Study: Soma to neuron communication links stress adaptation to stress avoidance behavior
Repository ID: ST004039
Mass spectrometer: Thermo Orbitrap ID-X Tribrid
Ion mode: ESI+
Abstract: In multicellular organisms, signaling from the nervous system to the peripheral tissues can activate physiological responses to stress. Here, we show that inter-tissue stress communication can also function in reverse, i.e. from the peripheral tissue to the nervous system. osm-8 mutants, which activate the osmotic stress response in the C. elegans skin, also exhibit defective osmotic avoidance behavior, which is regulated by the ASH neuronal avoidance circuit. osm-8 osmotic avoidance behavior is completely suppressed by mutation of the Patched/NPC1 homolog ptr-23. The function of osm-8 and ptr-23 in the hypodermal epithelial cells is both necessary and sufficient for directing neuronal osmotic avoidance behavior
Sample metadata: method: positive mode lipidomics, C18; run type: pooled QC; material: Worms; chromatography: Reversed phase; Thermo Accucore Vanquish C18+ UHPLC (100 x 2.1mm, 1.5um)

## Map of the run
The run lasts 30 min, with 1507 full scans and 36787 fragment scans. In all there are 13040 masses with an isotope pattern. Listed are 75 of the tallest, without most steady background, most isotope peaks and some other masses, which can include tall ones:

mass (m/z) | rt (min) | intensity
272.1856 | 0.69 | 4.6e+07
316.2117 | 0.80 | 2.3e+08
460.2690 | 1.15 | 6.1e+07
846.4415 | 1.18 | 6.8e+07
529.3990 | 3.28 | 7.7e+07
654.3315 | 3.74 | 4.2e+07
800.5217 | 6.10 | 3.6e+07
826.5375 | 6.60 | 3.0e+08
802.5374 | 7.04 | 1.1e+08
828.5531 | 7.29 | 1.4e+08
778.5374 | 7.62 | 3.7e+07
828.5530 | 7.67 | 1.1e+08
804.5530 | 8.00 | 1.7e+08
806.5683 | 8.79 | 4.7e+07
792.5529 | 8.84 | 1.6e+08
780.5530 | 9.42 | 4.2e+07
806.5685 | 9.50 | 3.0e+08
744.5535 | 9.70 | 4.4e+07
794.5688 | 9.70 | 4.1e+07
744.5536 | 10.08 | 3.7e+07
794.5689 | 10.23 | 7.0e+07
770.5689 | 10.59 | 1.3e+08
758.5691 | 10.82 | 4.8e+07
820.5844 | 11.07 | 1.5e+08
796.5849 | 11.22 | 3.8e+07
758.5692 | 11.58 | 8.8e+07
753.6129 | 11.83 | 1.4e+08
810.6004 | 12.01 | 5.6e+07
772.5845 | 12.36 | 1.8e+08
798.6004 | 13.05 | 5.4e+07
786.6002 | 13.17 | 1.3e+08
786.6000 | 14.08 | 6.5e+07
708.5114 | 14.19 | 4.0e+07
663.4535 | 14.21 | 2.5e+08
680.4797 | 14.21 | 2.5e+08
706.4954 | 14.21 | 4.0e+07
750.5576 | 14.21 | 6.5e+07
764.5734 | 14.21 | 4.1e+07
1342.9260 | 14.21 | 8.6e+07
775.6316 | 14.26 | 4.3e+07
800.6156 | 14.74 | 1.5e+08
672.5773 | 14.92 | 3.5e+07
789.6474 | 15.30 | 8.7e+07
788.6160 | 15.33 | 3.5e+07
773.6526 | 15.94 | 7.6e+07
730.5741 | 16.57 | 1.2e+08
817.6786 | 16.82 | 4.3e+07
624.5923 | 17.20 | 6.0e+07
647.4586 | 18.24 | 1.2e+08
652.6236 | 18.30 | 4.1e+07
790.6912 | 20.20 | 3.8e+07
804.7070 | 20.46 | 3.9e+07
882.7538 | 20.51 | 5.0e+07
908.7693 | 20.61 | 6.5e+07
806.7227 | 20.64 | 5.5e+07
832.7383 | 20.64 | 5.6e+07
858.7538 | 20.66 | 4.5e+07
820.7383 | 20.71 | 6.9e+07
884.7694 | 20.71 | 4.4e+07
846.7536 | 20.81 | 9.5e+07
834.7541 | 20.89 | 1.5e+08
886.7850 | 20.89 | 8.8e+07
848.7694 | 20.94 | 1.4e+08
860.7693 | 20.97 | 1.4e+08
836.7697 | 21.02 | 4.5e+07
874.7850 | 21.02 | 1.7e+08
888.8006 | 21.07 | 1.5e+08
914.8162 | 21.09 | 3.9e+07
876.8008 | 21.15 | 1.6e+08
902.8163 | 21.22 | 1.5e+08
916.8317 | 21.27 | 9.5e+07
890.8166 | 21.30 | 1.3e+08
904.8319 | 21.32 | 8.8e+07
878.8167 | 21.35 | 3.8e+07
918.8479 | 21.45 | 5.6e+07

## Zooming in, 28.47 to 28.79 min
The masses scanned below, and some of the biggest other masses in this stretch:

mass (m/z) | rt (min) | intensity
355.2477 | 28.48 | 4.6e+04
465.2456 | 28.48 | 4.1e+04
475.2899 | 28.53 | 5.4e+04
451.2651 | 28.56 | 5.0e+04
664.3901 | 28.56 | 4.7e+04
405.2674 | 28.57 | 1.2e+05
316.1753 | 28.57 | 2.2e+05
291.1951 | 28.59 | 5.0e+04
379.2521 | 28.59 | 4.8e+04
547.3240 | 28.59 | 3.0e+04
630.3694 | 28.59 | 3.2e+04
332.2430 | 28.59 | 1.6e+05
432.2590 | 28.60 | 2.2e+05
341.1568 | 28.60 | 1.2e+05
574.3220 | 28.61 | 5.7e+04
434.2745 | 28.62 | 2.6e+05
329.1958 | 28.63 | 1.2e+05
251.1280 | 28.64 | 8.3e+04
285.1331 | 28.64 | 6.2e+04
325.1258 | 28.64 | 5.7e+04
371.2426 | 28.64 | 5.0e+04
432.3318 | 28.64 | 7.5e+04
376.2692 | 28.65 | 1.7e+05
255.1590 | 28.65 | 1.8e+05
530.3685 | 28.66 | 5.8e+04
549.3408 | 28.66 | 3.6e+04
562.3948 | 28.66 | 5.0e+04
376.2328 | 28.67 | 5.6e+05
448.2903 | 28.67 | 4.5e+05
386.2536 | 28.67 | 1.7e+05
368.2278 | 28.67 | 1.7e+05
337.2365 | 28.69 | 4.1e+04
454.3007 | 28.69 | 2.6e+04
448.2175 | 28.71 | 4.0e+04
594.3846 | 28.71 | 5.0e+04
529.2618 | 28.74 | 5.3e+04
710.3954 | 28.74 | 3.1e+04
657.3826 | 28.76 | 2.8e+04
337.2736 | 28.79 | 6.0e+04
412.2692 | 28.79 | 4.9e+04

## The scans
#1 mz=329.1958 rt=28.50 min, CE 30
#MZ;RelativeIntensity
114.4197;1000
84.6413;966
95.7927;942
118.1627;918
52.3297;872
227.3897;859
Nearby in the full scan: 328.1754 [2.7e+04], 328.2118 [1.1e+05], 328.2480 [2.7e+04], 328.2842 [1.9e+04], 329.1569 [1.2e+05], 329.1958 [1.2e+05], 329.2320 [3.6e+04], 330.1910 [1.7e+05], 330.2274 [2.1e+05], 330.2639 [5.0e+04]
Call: Ion formula probably C17H29O6+. Another ion of the same compound would help confirm this. Some main peaks are unassigned, so the spectrum may be mixed. The spectrum may be mixed.

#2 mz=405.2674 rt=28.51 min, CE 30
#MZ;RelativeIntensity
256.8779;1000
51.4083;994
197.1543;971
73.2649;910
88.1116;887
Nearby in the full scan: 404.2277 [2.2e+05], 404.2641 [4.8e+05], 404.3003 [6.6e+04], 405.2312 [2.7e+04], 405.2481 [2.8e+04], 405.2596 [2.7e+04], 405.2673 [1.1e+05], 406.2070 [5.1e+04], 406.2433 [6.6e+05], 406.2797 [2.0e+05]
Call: Ion formula probably C20H38NO7+. What was isolated is the M+1 isotope of that ion. The spectrum may be mixed.

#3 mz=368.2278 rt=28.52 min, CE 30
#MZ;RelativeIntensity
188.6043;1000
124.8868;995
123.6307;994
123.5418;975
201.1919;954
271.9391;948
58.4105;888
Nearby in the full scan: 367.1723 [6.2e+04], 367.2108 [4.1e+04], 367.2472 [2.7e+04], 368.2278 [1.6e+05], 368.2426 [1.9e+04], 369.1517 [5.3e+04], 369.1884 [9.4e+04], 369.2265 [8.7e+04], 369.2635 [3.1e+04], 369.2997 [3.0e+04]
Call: Ion formula probably C16H34NO8+. Another ion of the same compound would help confirm this. Some main peaks are unassigned, so the spectrum may be mixed.

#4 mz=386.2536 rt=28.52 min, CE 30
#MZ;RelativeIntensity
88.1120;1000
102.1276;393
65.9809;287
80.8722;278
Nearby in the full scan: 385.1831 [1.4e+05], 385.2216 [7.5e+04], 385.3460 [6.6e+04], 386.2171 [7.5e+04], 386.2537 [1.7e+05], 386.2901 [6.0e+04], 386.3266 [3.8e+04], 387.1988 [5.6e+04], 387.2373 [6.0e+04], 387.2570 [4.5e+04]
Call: Ion formula probably C20H36NO6+. A better scan would help confirm this. Estimated probability 0.74. The spectrum may be mixed.
Peak assignments: 88.1120 = C5H14N+ | 102.1276 = C6H16N+

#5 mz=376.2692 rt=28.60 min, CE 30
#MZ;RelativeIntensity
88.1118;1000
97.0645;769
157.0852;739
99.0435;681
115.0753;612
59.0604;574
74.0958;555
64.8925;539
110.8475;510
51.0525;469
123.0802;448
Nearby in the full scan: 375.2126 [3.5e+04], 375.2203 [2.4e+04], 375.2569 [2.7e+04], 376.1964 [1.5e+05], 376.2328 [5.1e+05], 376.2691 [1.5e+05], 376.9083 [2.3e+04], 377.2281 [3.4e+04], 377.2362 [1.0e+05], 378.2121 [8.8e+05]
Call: Ion formula probably C19H38NO6+. A better scan would help confirm this. Estimated probability 0.76. The spectrum may be mixed.
Peak assignments: 74.0958 = C4H12N+ | 88.1118 = C5H14N+ | 97.0645 = C6H9O+ | 99.0435 = C5H7O2+ | 115.0753 = C6H11O2+ | 123.0802 = C8H11O+ | 157.0852 = C8H13O3+

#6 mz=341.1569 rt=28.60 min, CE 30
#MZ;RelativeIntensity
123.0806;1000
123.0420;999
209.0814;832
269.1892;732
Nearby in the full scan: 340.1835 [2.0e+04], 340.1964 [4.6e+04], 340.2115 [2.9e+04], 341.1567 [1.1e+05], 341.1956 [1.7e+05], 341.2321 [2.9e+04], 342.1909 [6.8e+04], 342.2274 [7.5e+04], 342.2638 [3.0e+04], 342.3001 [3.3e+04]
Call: Ion formula probably C15H26NaO7+. Another ion of the same compound would help confirm this. Estimated probability 0.76. The spectrum may be mixed.
Peak assignments: 123.0420 = C5H8NaO2+ | 123.0806 = C8H11O+

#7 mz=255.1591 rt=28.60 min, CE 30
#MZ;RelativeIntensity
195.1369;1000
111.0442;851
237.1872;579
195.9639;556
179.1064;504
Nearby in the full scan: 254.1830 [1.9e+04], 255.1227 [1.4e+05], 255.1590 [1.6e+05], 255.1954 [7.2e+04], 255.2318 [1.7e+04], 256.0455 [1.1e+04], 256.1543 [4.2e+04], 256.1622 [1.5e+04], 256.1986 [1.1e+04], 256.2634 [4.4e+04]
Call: Ion formula probably C14H23O4+. A better scan would help confirm this. Estimated probability 0.83. The spectrum may be mixed.
Possible structures for C14H22O4 [M+H]+ (probability): CCOC(=O)C1=CC(OC(CC)CC)C2OC2C1: 0.04 | Tricholactone, COC1=CC(=O)OC(C(C)CC(C)CC(C)=O)C1: 0.04 | CCC1OC(C(C)C(=O)CCO)=C(C)C(=O)C1C (in silico): 0.03 | not listed: 0.89
Peak assignments: 111.0442 = C6H7O2+ (C8H16O2 lost) | 179.1064 = C11H15O2+ (C3H8O2 lost) | 195.1369 = C12H19O2+ (C2H4O2 lost)

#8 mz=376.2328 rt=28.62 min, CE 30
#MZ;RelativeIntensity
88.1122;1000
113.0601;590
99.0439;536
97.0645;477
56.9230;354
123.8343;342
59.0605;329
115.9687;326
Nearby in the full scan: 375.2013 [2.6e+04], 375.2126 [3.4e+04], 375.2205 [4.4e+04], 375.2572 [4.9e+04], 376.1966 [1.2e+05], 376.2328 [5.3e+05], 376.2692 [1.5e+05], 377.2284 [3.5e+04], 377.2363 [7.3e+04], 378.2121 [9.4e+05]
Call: Ion formula probably C18H34NO7+. A better scan would help confirm this. Estimated probability 0.89.
Peak assignments: 88.1122 = C5H14N+ | 97.0645 = C6H9O+ | 99.0439 = C5H7O2+ | 113.0601 = C6H9O2+

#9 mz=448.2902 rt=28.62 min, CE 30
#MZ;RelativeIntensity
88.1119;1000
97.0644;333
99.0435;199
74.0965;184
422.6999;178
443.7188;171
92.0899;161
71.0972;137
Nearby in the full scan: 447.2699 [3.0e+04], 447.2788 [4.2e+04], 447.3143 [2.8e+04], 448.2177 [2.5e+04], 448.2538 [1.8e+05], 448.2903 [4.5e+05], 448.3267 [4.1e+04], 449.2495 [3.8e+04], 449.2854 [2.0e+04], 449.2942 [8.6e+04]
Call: Tentative formulas, best first: C22H42NO8+, score 0.77. Assuming C22H42NO8+: fragment formulas: 99.0435 C5H7O2+, 97.0644 C6H9O+.

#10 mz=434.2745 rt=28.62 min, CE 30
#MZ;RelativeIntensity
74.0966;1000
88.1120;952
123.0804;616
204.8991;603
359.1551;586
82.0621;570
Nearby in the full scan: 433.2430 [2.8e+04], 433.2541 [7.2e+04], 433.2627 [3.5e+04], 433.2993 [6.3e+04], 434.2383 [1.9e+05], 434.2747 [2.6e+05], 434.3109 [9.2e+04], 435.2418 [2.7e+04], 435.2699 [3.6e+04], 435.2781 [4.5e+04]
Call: Ion formula probably C21H40NO8+. A better scan would help confirm this. Estimated probability 0.83. The spectrum may be mixed.
Peak assignments: 74.0966 = C4H12N+ | 88.1120 = C5H14N+ | 123.0804 = C8H11O+

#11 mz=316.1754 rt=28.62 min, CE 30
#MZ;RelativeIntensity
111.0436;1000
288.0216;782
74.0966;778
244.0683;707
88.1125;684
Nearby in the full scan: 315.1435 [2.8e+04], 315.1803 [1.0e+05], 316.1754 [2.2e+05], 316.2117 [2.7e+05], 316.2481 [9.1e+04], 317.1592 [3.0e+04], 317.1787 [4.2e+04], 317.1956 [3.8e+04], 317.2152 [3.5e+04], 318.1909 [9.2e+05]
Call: Ion formula probably C15H26NO6+. Estimated probability 0.54. The spectrum may be mixed.
Peak assignments: 74.0966 = C4H12N+ | 88.1125 = C5H14N+ | 111.0436 = C6H7O2+

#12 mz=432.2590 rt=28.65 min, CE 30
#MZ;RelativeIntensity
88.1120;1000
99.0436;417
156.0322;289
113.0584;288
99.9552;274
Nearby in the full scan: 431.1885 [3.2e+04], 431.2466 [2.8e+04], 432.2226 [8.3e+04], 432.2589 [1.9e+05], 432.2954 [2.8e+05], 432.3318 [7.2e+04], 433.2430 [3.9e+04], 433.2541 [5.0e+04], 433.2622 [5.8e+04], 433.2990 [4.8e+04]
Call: Ion formula probably C21H38NO8+. A better scan would help confirm this. Estimated probability 0.83. The spectrum may be mixed.
Peak assignments: 88.1120 = C5H14N+ | 99.0436 = C5H7O2+

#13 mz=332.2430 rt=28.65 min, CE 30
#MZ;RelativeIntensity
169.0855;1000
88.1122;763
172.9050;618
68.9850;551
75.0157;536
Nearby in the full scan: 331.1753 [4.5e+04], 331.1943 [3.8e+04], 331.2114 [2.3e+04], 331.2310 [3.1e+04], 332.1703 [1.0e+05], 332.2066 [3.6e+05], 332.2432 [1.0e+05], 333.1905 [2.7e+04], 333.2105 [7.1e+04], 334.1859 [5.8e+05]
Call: Ion formula probably C17H34NO5+. Estimated probability 0.52. The spectrum may be mixed.
Peak assignments: 88.1122 = C5H14N+ | 169.0855 = C9H13O3+

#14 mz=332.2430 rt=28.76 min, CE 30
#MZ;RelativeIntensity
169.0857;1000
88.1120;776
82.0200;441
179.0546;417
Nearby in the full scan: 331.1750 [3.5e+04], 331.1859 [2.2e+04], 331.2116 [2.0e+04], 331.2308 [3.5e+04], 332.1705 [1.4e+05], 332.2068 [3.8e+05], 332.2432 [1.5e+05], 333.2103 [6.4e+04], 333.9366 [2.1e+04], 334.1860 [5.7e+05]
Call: Ion formula probably C17H34NO5+. Estimated probability 0.51. The spectrum may be mixed.
Peak assignments: 88.1120 = C5H14N+ | 169.0857 = C9H13O3+

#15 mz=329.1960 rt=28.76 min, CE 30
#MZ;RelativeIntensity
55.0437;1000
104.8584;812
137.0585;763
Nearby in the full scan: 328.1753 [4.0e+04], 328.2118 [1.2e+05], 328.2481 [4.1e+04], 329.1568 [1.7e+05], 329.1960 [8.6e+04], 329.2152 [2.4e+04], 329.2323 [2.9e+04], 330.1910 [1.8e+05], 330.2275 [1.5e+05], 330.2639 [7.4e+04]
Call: Ion formula probably C17H29O6+. Another ion of the same compound would help confirm this. Some main peaks are unassigned, so the spectrum may be mixed. The spectrum may be mixed.

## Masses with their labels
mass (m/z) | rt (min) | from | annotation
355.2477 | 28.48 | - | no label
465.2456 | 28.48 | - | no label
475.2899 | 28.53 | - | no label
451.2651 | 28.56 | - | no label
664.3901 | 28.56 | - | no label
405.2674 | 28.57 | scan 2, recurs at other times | perhaps an isotope peak of C20H38NO7+ (perhaps background, or a peak's tail)
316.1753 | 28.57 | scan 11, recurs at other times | tentatively C15H26NO6+ (the spectrum may be mixed) (perhaps background, or a peak's tail)
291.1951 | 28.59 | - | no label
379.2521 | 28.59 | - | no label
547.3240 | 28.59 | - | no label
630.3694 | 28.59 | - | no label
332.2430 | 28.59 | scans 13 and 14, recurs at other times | tentatively C17H34NO5+ (the spectrum may be mixed) (perhaps background, or a peak's tail)
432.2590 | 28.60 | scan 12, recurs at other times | tentatively C21H38NO8+ (the spectrum may be mixed) (perhaps background, or a peak's tail)
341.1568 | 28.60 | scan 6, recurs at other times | tentatively C15H26NaO7+ (the spectrum may be mixed) (perhaps background, or a peak's tail)
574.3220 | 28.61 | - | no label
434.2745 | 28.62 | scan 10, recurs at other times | tentatively C21H40NO8+ (the spectrum may be mixed) (perhaps background, or a peak's tail)
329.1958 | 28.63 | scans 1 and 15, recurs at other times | tentatively C17H29O6+ (the spectrum may be mixed) (perhaps background, or a peak's tail)
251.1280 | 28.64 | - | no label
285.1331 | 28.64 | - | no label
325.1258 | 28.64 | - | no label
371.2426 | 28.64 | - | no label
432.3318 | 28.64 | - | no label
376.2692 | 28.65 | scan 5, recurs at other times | tentatively C19H38NO6+ (the spectrum may be mixed) (perhaps background, or a peak's tail)
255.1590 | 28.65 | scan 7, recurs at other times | tentatively C14H23O4+ (the spectrum may be mixed) (perhaps background, or a peak's tail)
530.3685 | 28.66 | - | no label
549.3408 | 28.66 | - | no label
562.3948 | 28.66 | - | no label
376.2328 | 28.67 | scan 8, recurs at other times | tentatively C18H34NO7+ (perhaps background, or a peak's tail)
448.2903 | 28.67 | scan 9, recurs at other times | no label (perhaps background, or a peak's tail)
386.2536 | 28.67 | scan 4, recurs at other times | tentatively C20H36NO6+ (the spectrum may be mixed) (perhaps background, or a peak's tail)
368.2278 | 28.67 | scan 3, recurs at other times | tentatively C16H34NO8+ (the spectrum may be mixed) (perhaps background, or a peak's tail)
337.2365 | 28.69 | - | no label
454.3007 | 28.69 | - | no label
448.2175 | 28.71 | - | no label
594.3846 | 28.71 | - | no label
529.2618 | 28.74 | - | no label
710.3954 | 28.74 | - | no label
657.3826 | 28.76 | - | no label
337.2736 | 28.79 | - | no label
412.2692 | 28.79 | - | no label